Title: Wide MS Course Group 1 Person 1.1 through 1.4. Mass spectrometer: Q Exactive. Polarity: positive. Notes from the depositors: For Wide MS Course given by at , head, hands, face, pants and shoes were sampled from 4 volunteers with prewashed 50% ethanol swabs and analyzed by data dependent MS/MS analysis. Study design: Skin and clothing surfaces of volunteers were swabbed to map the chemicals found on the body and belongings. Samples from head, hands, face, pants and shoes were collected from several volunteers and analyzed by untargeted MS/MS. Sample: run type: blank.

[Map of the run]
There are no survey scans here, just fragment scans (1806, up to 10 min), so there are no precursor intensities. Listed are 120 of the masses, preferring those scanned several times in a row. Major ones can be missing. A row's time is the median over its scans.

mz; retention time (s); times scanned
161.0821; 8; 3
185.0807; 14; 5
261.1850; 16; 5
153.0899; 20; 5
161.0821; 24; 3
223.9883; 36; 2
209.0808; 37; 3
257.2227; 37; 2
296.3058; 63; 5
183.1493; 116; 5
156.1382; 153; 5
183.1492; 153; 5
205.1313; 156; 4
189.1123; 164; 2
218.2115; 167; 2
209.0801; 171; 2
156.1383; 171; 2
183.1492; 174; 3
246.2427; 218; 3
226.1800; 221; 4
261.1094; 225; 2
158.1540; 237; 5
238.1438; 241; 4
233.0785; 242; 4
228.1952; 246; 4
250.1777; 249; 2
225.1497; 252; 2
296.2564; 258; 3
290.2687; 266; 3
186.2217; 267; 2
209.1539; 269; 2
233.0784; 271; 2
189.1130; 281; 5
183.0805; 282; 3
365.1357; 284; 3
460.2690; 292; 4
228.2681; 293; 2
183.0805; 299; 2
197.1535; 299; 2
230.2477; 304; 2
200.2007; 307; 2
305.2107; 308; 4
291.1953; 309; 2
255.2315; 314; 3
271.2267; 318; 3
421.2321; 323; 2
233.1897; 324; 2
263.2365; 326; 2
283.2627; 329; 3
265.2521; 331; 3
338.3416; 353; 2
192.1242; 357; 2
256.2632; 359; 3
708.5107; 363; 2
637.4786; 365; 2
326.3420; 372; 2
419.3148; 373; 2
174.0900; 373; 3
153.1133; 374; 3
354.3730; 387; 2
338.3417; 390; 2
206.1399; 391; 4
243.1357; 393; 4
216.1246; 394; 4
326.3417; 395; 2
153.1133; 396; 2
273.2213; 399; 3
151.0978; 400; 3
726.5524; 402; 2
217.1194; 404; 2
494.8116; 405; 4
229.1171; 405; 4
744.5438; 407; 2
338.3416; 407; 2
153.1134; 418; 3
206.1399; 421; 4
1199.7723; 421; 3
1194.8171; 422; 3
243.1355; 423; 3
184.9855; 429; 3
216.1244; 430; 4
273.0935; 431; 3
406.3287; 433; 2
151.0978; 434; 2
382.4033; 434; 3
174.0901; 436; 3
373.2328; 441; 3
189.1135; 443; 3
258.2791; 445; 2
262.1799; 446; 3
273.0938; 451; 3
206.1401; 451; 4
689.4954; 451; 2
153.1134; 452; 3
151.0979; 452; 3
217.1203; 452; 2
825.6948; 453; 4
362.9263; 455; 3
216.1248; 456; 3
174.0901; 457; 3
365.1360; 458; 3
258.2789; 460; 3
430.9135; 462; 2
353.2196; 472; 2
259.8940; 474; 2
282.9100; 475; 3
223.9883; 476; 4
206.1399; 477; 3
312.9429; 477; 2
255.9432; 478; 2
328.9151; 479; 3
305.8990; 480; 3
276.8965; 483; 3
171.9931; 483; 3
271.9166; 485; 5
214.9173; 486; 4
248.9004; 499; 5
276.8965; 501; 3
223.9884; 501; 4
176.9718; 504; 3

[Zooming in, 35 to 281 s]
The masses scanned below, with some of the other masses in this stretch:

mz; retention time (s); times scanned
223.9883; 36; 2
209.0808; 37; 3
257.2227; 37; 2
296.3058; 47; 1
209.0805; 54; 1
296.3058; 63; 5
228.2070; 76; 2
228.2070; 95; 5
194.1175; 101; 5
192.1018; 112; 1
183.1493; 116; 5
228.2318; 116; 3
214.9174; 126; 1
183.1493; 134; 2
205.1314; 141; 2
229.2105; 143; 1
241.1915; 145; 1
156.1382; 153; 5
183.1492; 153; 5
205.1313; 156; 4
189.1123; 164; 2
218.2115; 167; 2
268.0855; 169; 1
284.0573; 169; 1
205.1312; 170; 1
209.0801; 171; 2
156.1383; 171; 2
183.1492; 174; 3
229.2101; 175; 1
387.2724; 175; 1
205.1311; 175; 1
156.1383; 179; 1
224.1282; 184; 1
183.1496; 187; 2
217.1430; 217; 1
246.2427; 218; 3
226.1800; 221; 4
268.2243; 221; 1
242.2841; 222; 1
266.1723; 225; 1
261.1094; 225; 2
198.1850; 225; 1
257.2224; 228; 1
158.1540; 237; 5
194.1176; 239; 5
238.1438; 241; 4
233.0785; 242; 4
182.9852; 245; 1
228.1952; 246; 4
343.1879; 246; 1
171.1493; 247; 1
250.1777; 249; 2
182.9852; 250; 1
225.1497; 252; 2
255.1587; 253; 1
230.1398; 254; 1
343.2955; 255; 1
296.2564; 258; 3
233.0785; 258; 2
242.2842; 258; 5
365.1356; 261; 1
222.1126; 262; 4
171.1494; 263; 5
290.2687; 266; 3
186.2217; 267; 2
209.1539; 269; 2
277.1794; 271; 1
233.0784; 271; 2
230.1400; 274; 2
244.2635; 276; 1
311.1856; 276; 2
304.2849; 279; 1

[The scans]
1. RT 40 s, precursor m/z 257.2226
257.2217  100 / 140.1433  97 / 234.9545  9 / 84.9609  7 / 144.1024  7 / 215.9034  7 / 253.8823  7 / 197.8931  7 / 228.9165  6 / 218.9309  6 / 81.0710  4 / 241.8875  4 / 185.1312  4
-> Low-mass fragments fit 144.1024 C7H14NO2+, 140.1433 C9H18N+. Formula candidates: C14H29N2O2+ 0.17.

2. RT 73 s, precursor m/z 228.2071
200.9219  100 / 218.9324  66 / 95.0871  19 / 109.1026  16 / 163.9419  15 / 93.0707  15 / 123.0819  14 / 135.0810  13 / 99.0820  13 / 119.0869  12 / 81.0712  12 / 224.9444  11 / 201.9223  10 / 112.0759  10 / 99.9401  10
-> Low-mass fragments fit 112.0759 C6H10NO+.

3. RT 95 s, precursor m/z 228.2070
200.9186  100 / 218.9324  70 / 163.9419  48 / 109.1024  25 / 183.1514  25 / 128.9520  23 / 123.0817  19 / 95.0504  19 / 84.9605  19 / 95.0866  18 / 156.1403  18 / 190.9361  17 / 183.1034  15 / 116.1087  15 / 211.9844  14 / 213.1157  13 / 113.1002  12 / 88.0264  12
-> Tentative composition C12H26N3O+. This spectrum alone may not be enough to confirm it.

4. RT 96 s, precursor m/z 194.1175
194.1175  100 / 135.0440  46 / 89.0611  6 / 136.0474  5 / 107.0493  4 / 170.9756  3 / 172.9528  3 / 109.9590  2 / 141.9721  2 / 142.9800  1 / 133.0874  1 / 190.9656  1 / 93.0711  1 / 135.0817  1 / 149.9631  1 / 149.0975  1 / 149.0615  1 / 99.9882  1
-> Composition C11H16NO2+; not identified further. This scan alone may not settle the call. Confidence 0.98.
Annotated peaks: 107.0493 C7H7O+ loss of C4H9NO; 135.0440 C8H7O2+ loss of C3H9N; 194.1175 C11H16NO2+ precursor

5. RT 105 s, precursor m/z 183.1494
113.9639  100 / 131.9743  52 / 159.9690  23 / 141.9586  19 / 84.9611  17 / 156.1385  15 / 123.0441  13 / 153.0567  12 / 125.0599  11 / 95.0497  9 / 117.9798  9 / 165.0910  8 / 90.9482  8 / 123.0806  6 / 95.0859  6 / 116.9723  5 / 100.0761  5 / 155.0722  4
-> Tentative composition C10H19N2O+. This spectrum alone may not be enough to confirm it. Much of the strong signal is not assigned to this ion.

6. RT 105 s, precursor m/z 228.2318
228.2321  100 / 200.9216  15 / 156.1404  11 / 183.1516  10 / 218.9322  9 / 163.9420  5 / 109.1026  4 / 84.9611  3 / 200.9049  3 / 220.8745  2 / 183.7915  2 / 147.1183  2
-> Likely inorganic or metal-containing ion. This scan alone may not settle the call. Confidence 0.78.

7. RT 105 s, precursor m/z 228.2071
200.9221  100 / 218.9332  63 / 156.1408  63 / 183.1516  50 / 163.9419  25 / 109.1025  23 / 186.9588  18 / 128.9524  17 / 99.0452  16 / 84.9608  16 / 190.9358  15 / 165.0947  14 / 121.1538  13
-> Tentative composition C12H26N3O+. This spectrum alone may not be enough to confirm it.

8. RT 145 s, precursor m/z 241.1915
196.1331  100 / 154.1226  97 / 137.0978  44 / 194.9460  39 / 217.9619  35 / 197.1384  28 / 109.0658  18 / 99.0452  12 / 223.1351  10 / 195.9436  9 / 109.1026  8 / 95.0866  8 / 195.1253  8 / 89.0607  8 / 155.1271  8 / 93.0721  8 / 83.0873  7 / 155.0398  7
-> Tentative composition C13H25N2O2+. This scan alone may not settle the call. Confidence 0.77.
Annotated peaks: 95.0866 C7H11+; 99.0452 C5H7O2+; 109.0658 C7H9O+; 154.1226 C9H16NO+ loss of C4H9NO; 196.1331 C11H18NO2+ loss of C2H7N

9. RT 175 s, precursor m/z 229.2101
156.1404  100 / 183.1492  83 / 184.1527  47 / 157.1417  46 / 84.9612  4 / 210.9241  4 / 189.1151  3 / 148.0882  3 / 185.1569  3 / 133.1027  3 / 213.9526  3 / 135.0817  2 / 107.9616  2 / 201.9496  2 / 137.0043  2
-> Tentative composition C12H26N3O+. What was isolated is the M+1 isotope of that ion.

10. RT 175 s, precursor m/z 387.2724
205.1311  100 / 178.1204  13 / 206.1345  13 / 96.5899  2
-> Composition C20H36N4NaO2+; not identified further. Confidence 0.98.
Annotated peaks: 178.1204 C9H17NNaO+; 205.1311 C10H18N2NaO+

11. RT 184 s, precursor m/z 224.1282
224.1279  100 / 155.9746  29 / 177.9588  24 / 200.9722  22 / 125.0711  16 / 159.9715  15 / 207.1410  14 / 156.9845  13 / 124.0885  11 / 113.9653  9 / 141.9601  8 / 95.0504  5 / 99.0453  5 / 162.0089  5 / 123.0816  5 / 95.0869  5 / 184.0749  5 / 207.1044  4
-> Tentative composition C12H18NO3+. Much of the strong signal is not assigned to this ion.

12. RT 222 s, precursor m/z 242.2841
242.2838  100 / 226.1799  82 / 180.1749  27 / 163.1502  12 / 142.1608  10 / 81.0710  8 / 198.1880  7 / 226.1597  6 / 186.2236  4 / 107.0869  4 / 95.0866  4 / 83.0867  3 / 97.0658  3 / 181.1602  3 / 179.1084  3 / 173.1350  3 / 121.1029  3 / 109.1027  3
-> Tentative composition C16H36N+. This spectrum alone may not be enough to confirm it. Much of the strong signal is not assigned to this ion.

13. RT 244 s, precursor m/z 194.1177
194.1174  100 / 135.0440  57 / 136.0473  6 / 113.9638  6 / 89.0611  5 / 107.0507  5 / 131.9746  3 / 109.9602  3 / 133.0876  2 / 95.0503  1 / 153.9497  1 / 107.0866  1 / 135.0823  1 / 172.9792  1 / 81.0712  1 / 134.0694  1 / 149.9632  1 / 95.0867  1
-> Composition C11H16NO2+; not identified further. This scan alone may not settle the call. Confidence 0.98.
Annotated peaks: 135.0440 C8H7O2+ loss of C3H9N; 194.1174 C11H16NO2+ precursor

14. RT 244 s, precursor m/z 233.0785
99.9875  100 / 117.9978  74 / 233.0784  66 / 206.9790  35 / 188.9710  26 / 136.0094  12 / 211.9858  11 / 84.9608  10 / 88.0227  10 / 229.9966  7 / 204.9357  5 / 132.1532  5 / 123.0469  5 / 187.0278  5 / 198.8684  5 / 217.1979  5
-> Tentative composition C11H14NaO4+. This ion alone may not settle the call. Much of the strong signal is not assigned to this ion.

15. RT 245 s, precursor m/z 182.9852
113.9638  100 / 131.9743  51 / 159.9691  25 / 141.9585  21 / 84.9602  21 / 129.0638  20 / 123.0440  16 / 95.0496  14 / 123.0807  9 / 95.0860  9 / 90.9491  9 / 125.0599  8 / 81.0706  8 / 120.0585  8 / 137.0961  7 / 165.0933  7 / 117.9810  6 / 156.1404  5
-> Likely inorganic or metal-containing ion. Confidence 0.80.

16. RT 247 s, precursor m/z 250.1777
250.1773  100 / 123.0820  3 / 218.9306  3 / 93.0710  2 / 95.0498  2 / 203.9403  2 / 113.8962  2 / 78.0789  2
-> Composition C13H25NNaO2+; not identified further. This ion alone may not settle the call.

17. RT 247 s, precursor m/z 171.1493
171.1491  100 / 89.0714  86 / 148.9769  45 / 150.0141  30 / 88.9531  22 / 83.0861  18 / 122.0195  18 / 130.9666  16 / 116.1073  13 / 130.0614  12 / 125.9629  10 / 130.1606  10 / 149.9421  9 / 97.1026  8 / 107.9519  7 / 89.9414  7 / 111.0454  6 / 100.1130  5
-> Composition C9H19N2O+; not identified further. This scan alone may not settle the call.

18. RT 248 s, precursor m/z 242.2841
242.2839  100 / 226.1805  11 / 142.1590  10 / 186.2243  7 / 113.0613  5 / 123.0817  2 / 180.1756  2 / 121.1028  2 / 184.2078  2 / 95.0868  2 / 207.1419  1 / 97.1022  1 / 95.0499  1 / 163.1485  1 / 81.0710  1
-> Composition C16H36N+; not identified further.

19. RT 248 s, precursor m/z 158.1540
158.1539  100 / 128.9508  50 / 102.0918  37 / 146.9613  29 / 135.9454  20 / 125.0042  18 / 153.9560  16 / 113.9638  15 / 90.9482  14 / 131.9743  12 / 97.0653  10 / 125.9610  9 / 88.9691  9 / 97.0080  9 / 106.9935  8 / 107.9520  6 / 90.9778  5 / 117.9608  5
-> Tentative composition C9H20NO+. Much of the strong signal is not assigned to this ion.

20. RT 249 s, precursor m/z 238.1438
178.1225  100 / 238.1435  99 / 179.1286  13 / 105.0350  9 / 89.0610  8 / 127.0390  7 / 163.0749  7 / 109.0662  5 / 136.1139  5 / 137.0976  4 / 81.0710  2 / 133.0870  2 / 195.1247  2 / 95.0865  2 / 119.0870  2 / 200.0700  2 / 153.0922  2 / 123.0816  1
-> Likely formula C13H19NO3 ([M+H]+, ion C13H20NO3+). This scan alone may not settle the call. Confidence 0.72.
Annotated peaks: 127.0390 C6H7O3+; 163.0749 C10H11O2+ loss of C3H9NO; 178.1225 C11H16NO+ loss of C2H4O2; 238.1435 C13H20NO3+ precursor

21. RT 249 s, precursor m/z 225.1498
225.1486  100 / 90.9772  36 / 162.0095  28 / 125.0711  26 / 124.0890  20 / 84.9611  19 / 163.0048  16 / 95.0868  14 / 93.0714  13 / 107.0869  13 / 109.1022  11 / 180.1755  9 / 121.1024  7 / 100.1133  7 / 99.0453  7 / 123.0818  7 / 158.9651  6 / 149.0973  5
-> Unassigned.

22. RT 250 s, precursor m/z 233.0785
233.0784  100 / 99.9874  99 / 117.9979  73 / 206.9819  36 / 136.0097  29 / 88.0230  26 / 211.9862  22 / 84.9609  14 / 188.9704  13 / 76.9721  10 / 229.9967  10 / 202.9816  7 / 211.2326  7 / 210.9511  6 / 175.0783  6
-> Composition C11H14NaO4+; not identified further. This ion alone may not settle the call. Much of the strong signal is not assigned to this ion.

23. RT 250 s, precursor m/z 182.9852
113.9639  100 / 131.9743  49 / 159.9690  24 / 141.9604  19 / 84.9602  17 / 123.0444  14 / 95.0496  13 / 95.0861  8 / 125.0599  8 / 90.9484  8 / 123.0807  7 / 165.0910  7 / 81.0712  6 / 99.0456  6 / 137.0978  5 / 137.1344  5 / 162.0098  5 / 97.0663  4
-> Likely inorganic or metal-containing ion. Confidence 0.80.

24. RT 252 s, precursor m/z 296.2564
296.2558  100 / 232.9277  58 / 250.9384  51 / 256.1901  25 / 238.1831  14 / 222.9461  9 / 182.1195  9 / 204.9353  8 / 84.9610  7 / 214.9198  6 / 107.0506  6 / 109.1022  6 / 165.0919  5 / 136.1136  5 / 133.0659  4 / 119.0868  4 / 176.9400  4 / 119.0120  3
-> Likely inorganic or metal-containing ion. This scan alone may not settle the call. Confidence 0.77.

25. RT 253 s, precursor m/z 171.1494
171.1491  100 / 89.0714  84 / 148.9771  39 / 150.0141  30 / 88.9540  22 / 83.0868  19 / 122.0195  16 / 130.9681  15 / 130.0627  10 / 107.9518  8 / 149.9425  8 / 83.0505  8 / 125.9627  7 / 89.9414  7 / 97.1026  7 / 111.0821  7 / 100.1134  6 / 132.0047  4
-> Composition C9H19N2O+; not identified further. This scan alone may not settle the call.

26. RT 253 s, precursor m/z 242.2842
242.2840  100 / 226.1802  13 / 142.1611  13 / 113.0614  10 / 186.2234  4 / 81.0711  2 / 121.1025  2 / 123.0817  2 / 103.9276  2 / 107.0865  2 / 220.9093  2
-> Tentative composition C16H36N+. This scan alone may not settle the call.

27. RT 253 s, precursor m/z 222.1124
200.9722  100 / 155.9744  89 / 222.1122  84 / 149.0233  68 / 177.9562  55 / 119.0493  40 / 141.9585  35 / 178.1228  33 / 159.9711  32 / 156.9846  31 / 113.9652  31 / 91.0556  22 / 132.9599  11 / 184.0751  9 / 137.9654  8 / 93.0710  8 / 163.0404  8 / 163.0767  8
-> Composition C12H16NO3+; not identified further. This scan alone may not settle the call. Much of the strong signal is not assigned to this ion.

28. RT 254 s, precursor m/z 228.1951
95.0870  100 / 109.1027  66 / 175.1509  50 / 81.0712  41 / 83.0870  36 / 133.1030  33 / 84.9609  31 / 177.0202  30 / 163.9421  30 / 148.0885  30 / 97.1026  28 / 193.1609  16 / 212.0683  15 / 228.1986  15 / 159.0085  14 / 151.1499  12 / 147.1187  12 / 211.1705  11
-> Tentative composition C13H26NO2+. This scan alone may not settle the call.

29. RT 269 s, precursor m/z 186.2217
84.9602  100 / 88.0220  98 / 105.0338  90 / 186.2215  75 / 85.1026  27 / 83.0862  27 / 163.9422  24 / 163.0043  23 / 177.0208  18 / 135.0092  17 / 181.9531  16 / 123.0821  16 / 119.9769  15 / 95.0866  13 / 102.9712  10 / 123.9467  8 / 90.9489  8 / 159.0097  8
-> Tentative composition C12H28N+. This spectrum alone may not be enough to confirm it. Much of the strong signal is not assigned to this ion.

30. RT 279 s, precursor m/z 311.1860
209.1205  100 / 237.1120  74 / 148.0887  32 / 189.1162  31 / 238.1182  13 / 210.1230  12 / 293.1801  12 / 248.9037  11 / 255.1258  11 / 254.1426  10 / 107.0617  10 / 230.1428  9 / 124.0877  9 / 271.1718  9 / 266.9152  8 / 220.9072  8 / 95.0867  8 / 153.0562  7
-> Tentative composition C17H27O5+. This scan alone may not settle the call. Much of the strong signal is not assigned to this ion.

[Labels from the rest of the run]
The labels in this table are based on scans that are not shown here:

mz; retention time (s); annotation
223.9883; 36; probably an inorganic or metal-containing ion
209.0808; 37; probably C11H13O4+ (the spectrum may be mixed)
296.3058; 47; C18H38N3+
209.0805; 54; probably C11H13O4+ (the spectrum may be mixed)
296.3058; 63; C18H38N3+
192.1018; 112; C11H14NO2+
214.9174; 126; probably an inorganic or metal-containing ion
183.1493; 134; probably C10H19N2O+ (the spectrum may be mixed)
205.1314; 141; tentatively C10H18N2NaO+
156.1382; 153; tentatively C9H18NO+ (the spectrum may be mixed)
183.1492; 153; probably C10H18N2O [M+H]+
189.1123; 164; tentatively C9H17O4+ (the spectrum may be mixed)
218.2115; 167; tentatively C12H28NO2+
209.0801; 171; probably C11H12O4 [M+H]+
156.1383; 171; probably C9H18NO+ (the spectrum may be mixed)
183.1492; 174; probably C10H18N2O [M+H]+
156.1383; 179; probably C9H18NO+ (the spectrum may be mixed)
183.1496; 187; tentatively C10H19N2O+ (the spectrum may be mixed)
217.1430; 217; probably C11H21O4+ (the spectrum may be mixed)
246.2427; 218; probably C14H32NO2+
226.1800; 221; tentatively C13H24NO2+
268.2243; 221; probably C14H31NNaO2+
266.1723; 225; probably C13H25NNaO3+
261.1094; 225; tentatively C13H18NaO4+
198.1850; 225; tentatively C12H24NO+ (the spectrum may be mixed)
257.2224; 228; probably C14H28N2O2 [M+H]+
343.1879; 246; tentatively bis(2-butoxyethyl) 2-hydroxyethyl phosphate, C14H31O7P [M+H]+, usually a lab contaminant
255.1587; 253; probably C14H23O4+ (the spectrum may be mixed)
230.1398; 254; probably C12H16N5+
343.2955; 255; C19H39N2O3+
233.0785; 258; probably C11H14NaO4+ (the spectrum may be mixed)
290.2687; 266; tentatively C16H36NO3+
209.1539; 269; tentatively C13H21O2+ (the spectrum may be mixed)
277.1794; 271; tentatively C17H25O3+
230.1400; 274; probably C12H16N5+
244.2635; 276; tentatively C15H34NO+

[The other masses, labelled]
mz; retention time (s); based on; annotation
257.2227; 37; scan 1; no label
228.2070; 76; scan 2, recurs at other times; no label (perhaps background, or a peak's tail)
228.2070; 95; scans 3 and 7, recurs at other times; tentatively C12H26N3O+ (perhaps background, or a peak's tail)
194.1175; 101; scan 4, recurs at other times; probably C11H16NO2+ (perhaps background, or a peak's tail)
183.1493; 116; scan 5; tentatively C10H19N2O+ (the spectrum may be mixed)
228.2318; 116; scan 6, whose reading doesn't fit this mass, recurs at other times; no label (perhaps background, or a peak's tail)
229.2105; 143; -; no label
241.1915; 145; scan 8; tentatively C13H25N2O2+
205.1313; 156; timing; probably [M+Na]+ of the molecule that gives 183.1492 (C10H18N2O)
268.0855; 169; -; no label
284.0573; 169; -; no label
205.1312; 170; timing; probably [M+Na]+ of the molecule that gives 183.1492 (C10H18N2O)
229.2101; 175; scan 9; perhaps an isotope peak of C12H26N3O+
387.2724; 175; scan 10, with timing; probably [2M+Na]+ of the molecule that gives 183.1492 (C10H18N2O)
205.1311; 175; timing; probably [M+Na]+ of the molecule that gives 183.1492 (C10H18N2O)
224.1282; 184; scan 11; tentatively C12H18NO3+ (the spectrum may be mixed)
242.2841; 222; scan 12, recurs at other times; tentatively C16H36N+ (the spectrum may be mixed) (perhaps background, or a peak's tail)
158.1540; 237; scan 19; tentatively C9H20NO+ (the spectrum may be mixed)
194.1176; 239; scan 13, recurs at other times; probably C11H16NO2+ (perhaps background, or a peak's tail)
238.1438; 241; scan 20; probably C13H19NO3 [M+H]+
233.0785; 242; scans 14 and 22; tentatively C11H14NaO4+ (the spectrum may be mixed)
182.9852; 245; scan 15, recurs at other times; probably an inorganic or metal-containing ion (perhaps background, or a peak's tail)
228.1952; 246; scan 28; tentatively C13H26NO2+
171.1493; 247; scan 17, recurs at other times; probably C9H19N2O+ (perhaps background, or a peak's tail)
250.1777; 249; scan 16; probably C13H25NNaO2+
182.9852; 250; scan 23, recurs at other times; probably an inorganic or metal-containing ion (perhaps background, or a peak's tail)
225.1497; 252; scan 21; no label
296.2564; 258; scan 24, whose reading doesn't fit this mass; no label
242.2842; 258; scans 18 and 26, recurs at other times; probably C16H36N+ (perhaps background, or a peak's tail)
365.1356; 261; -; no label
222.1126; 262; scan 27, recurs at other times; probably C12H16NO3+ (the spectrum may be mixed) (perhaps background, or a peak's tail)
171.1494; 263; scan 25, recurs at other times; probably C9H19N2O+ (perhaps background, or a peak's tail)
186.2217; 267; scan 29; tentatively C12H28N+ (the spectrum may be mixed)
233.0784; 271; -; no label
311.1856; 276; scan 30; tentatively C17H27O5+ (the spectrum may be mixed)
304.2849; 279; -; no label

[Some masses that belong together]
- At 153 s, 2 masses probably come from one molecule, C10H18N2O: 183.1492 [M+H]+ and 205.1313 [M+Na]+.
- At 174 s, 4 masses probably come from one molecule, C10H18N2O: 183.1492 [M+H]+, 205.1311 [M+Na]+, 205.1312 [M+Na]+ and 387.2724 [2M+Na]+.